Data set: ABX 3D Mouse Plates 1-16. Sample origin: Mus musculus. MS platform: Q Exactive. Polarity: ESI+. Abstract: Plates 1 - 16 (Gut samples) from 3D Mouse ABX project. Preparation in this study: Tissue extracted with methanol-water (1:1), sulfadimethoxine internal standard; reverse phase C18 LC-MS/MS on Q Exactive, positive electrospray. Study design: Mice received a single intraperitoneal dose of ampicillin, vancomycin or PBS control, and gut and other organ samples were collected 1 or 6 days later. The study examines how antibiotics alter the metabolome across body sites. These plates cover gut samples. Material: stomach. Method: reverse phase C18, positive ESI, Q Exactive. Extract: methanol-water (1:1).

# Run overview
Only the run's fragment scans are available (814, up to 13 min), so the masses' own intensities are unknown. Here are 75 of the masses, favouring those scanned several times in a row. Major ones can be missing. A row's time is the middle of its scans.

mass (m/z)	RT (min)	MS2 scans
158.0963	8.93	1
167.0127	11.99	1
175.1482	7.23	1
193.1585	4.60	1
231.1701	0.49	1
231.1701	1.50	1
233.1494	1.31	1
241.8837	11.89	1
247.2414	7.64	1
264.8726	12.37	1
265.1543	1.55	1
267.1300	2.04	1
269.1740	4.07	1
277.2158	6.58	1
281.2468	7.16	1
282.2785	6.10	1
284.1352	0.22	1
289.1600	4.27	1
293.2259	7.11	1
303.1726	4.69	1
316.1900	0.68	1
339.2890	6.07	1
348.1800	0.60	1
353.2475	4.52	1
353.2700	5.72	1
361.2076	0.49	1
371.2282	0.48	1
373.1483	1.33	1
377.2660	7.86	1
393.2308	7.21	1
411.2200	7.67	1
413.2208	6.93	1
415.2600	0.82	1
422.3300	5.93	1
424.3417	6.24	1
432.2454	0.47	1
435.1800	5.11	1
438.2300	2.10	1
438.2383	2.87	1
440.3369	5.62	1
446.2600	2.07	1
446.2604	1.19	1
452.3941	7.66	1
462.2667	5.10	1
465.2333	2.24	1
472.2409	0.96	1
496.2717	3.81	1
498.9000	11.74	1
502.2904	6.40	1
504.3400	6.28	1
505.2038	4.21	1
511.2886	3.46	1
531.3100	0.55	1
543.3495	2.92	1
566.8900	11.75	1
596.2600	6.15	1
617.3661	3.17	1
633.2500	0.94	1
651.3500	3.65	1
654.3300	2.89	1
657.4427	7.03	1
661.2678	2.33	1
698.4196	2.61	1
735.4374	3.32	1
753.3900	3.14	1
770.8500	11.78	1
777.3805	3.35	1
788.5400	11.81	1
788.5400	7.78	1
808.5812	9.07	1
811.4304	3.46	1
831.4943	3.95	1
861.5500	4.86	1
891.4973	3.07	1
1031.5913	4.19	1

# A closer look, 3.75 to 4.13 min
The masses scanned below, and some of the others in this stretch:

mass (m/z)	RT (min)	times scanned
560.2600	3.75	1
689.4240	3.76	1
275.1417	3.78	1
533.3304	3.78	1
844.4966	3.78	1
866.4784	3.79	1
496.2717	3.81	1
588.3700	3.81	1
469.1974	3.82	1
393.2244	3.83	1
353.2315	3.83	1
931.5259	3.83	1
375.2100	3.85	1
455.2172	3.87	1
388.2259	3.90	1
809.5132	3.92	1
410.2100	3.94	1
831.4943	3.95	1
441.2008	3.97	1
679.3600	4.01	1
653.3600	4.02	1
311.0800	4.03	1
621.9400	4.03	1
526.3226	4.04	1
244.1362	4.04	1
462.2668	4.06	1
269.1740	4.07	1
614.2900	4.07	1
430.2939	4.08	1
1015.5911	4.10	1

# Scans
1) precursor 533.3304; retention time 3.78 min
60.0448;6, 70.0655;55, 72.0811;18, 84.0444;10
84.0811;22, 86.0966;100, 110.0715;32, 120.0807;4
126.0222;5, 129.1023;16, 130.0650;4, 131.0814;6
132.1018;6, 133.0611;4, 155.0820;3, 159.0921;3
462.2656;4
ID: By mass alone: 132.1018 C6H14NO2+, 131.0814 C5H11N2O2+, 110.0715 C5H8N3+, 86.0966 C5H12N+, 84.0811 C5H10N+, 84.0444 C4H6NO+, 72.0811 C4H10N+, 70.0655 C4H8N+, 60.0448 C2H6NO+. Commonly read as 110.0715 (histidine immonium), 86.0966 (leucine or isoleucine immonium), 84.0811 (lysine or pipecolate immonium), though other structures fit. Formula: undetermined. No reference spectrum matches.

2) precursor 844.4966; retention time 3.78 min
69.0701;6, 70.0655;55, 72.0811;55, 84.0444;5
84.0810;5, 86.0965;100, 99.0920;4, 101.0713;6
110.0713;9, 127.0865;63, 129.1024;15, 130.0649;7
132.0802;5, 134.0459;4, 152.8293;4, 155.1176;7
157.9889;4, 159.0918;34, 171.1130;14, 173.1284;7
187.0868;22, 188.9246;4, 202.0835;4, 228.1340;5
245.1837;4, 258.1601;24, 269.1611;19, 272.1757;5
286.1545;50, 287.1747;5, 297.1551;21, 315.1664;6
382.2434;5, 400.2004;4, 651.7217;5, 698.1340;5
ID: By mass alone: 173.1284 C8H17N2O2+, 171.1130 C8H15N2O2+, 159.0918 C10H11N2+, 155.1176 C8H15N2O+, 132.0802 C9H10N+, 130.0649 C9H8N+, 127.0865 C6H11N2O+, 110.0713 C5H8N3+, 101.0713 C4H9N2O+, 86.0965 C5H12N+, 84.0444 C4H6NO+, 72.0811 C4H10N+, 70.0655 C4H8N+, 69.0701 C5H9+. Commonly read as 159.0918 (tryptophan immonium), 70.0655 (proline immonium), though other structures fit. Formula: undetermined. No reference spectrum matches.

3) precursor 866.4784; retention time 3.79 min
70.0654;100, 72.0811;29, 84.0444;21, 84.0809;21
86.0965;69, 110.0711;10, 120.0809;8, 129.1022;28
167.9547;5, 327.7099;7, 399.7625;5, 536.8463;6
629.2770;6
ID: By mass alone: 120.0809 C8H10N+, 110.0711 C5H8N3+, 86.0965 C5H12N+, 84.0809 C5H10N+, 84.0444 C4H6NO+, 72.0811 C4H10N+, 70.0654 C4H8N+. Commonly read as 86.0965 (leucine or isoleucine immonium), 84.0809 (lysine or pipecolate immonium), 84.0444 (glutamate or glutamine fragment), though other structures fit. Formula: undetermined. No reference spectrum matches.

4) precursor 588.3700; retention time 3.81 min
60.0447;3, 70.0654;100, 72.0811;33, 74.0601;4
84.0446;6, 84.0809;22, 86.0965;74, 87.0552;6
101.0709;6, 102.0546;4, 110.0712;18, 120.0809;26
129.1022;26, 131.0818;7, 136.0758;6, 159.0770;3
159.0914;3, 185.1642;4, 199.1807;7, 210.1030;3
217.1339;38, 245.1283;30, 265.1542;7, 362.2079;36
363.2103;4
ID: By mass alone: 136.0758 C8H10NO+, 131.0818 C5H11N2O2+, 120.0809 C8H10N+, 110.0712 C5H8N3+, 101.0709 C4H9N2O+, 87.0552 C3H7N2O+, 86.0965 C5H12N+, 84.0809 C5H10N+, 84.0446 C4H6NO+, 72.0811 C4H10N+, 70.0654 C4H8N+. Commonly read as 120.0809 (phenylalanine immonium), 110.0712 (histidine immonium), 86.0965 (leucine or isoleucine immonium), though other structures fit. Formula: undetermined. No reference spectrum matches.

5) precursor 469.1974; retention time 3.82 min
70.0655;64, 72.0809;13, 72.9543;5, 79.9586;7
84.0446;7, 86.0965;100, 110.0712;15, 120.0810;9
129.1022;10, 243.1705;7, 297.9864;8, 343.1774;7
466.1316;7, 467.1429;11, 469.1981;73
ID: By mass alone: 120.0810 C8H10N+, 110.0712 C5H8N3+, 86.0965 C5H12N+, 84.0446 C4H6NO+, 72.0809 C4H10N+, 70.0655 C4H8N+. Commonly read as 110.0712 (histidine immonium), 86.0965 (leucine or isoleucine immonium), 70.0655 (proline immonium), though other structures fit. Formula candidates: C26H25N6O3+, score 0.19. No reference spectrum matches.

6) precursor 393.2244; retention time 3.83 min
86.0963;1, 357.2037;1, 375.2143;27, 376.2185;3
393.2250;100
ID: [M+Na]+ of C20H34O6; best candidate, uncertain: 6-keto-PGF1a, CCCCCC(O)C=CC1C(O)CC(O)C1CC(=O)CCCCC(=O)O. Class: Fatty Acyls.
Annotated peaks: 375.2143 C20H32NaO5+ (H2O lost); 393.2250 C20H34NaO6+ (precursor)
Candidates for C20H34O6 [M+Na]+, with the chance of each: 0.65 6-keto-PGF1a, CCCCCC(O)C=CC1C(O)CC(O)C1CC(=O)CCCCC(=O)O; 0.12 TXB2, CCCCCC(O)C=CC1OC(O)CC(O)C1CC=CCCCC(=O)O; 0.06 19R-Hydroxy-PGE1, CC(O)CCCC(O)C=CC1C(O)CC(=O)C1CCCCCCC(=O)O; 0.17 something else

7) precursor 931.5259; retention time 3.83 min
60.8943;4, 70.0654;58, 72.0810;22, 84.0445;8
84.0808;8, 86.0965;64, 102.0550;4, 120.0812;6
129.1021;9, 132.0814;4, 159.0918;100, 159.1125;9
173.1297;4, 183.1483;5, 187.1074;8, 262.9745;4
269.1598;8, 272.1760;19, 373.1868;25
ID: Ion formula C44H71N10O12+; adduct and structure open. This scan alone may not settle the call.
Annotated peaks: 70.0654 C4H8N+; 72.0810 C4H10N+; 84.0445 C4H6NO+; 84.0808 C5H10N+; 86.0965 C5H12N+; 102.0550 C4H8NO2+; 120.0812 C8H10N+; 159.0918 C10H11N2+; 159.1125 C7H15N2O2+; 183.1483 C10H19N2O+; 187.1074 C8H15N2O3+; 269.1598 C11H25O7+; 272.1760 C16H22N3O+

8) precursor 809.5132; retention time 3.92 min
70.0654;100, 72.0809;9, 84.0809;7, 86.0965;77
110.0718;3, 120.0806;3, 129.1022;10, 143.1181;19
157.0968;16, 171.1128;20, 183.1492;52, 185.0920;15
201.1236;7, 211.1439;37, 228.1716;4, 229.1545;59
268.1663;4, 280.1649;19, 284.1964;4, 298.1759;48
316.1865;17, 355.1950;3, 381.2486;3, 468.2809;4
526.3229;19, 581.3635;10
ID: [M+H]+ of C39H68N8O10; a weak lead is CCC(C)C(NC(=O)C(N)CO)C(=O)NC(C(=O)N1CCCC1C(=O)NCC(=O)NC(CC(C)C)C(=O)N1CCCC1C(=O)NC(CC(C)C)C(=O)O)C(C)CC or something close to it.
Annotated peaks: 70.0654 C4H8N+; 72.0809 C4H10N+; 84.0809 C5H10N+; 86.0965 C5H12N+; 143.1181 C7H15N2O+; 157.0968 C7H13N2O2+; 171.1128 C8H15N2O2+; 183.1492 C10H19N2O+; 185.0920 C8H13N2O3+; 201.1236 C9H17N2O3+; 211.1439 C11H19N2O2+; 229.1545 C11H21N2O3+; 268.1663 C13H22N3O3+; 280.1649 C14H22N3O3+; 298.1759 C14H24N3O4+; 316.1865 C14H26N3O5+; 526.3229 C25H44N5O7+

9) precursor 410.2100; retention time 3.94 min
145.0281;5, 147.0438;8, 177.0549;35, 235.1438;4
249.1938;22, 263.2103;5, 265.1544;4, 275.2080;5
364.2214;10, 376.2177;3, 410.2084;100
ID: Formula candidates: C20H32N3O4S+, score 0.38. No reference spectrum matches.

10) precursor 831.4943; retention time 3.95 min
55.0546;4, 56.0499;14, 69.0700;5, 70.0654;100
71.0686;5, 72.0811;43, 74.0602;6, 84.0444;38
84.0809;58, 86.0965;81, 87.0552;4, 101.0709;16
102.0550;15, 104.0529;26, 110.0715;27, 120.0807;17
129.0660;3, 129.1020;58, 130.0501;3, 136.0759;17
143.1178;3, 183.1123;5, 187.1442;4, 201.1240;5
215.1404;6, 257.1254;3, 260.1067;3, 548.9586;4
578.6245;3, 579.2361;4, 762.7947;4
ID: Appears at about the same time as scan 8, and the two masses fit one molecule, C39H68N8O10, as [M+H]+ there and [M+Na]+ here. [M+Na]+ of C39H68N8O10; a weak lead is CCC(C)C(NC(=O)C(N)CO)C(=O)NC(C(=O)N1CCCC1C(=O)NCC(=O)NC(CC(C)C)C(=O)N1CCCC1C(=O)NC(CC(C)C)C(=O)O)C(C)CC or something close to it. This ion alone may not settle the call.
Annotated peaks: 55.0546 C4H7+; 56.0499 C3H6N+; 69.0700 C5H9+; 70.0654 C4H8N+; 72.0811 C4H10N+; 74.0602 C3H8NO+; 84.0444 C4H6NO+; 84.0809 C5H10N+; 86.0965 C5H12N+; 101.0709 C4H9N2O+; 102.0550 C4H8NO2+; 110.0715 C5H8N3+; 120.0807 C8H10N+; 136.0759 C8H10NO+; 183.1123 C9H15N2O2+; 187.1442 C9H19N2O2+; 215.1404 C13H20NaO+

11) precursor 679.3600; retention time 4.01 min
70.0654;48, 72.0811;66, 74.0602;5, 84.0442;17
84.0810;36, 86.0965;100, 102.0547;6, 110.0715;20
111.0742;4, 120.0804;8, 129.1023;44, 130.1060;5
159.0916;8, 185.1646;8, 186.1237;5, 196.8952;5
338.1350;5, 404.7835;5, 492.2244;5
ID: By mass alone: 159.0916 C10H11N2+, 120.0804 C8H10N+, 110.0715 C5H8N3+, 102.0547 C4H8NO2+, 86.0965 C5H12N+, 84.0810 C5H10N+, 84.0442 C4H6NO+, 74.0602 C3H8NO+, 72.0811 C4H10N+, 70.0654 C4H8N+. Commonly read as 110.0715 (histidine immonium), 86.0965 (leucine or isoleucine immonium), 84.0810 (lysine or pipecolate immonium), though other structures fit. Formula: undetermined. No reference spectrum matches.

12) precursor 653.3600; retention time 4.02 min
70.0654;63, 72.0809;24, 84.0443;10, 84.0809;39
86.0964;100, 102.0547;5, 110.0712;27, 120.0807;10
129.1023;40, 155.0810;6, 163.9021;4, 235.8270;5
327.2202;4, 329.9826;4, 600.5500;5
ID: By mass alone: 120.0807 C8H10N+, 110.0712 C5H8N3+, 102.0547 C4H8NO2+, 86.0964 C5H12N+, 84.0809 C5H10N+, 84.0443 C4H6NO+, 72.0809 C4H10N+, 70.0654 C4H8N+. Commonly read as 110.0712 (histidine immonium), 86.0964 (leucine or isoleucine immonium), 84.0809 (lysine or pipecolate immonium), though other structures fit. Formula candidates: C28H53N4O13+, score 0.09. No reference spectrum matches.

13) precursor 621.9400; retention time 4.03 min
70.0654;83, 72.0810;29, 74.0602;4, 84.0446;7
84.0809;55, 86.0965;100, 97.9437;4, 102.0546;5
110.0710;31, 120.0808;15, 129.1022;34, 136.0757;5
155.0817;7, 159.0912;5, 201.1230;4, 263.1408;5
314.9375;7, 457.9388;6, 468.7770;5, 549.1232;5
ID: By mass alone: 155.0817 C7H11N2O2+, 136.0757 C8H10NO+, 120.0808 C8H10N+, 110.0710 C5H8N3+, 86.0965 C5H12N+, 84.0809 C5H10N+, 84.0446 C4H6NO+, 72.0810 C4H10N+, 70.0654 C4H8N+. Commonly read as 120.0808 (phenylalanine immonium), 110.0710 (histidine immonium), 86.0965 (leucine or isoleucine immonium), though other structures fit. Formula: undetermined. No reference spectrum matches.

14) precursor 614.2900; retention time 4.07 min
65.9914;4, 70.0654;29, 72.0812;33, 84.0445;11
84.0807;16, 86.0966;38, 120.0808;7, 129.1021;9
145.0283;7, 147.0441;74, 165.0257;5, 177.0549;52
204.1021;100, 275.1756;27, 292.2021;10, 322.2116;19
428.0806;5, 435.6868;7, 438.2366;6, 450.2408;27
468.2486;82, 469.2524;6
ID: By mass alone: 120.0808 C8H10N+, 86.0966 C5H12N+, 84.0807 C5H10N+, 84.0445 C4H6NO+, 72.0812 C4H10N+, 70.0654 C4H8N+. Commonly read as 86.0966 (leucine or isoleucine immonium), 84.0807 (lysine or pipecolate immonium), 70.0654 (proline immonium), though other structures fit. Formula: undetermined. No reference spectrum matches.

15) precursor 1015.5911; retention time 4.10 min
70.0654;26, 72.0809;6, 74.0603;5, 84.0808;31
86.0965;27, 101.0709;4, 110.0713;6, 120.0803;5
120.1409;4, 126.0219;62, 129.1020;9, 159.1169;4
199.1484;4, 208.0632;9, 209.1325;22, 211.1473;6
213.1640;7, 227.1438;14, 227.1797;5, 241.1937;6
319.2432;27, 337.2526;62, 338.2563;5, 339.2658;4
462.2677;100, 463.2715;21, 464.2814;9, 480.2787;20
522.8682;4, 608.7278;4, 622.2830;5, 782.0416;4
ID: By mass alone: 110.0713 C5H8N3+, 86.0965 C5H12N+, 84.0808 C5H10N+, 72.0809 C4H10N+, 70.0654 C4H8N+. Commonly read as 86.0965 (leucine or isoleucine immonium), 84.0808 (lysine or pipecolate immonium), 70.0654 (proline immonium), though other structures fit. Formula: undetermined. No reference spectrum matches.

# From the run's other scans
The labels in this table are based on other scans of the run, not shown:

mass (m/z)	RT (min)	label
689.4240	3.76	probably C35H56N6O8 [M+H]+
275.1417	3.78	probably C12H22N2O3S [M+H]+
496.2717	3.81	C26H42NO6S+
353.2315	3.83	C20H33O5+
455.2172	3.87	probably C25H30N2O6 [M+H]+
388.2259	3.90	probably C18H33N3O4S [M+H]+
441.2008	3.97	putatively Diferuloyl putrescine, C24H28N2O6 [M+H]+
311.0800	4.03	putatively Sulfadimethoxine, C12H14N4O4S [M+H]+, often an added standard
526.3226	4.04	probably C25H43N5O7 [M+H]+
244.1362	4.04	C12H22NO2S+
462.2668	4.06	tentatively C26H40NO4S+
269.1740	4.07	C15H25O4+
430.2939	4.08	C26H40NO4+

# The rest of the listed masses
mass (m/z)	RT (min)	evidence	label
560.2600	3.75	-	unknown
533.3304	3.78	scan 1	unknown
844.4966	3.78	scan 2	unknown
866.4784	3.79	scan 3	unknown
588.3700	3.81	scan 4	unknown
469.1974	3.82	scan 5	unknown
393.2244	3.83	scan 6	tentatively 6-keto-PGF1a, C20H34O6 [M+Na]+
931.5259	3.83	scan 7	probably C44H71N10O12+
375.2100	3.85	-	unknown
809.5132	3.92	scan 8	tentatively CCC(C)C(NC(=O)C(N)CO)C(=O)NC(C(=O)N1CCCC1C(=O)NCC(=O)NC(CC(C)C)C(=O)N1CCCC1C(=O)NC(CC(C)C)C(=O)O)C(C)CC or an isomer, C39H68N8O10 [M+H]+
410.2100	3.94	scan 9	unknown
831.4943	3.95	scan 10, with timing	probably [M+Na]+ of the molecule that gives 809.5132 (C39H68N8O10)
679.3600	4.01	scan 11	unknown
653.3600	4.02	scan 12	unknown
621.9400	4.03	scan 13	unknown
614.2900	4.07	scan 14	unknown
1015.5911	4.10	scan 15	unknown

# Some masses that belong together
- At 3.92 min, 2 masses probably come from one molecule, tentatively CCC(C)C(NC(=O)C(N)CO)C(=O)NC(C(=O)N1CCCC1C(=O)NCC(=O)NC(CC(C)C)C(=O)N1CCCC1C(=O)NC(CC(C)C)C(=O)O)C(C)CC or an isomer (C39H68N8O10): 809.5132 [M+H]+ and 831.4943 [M+Na]+.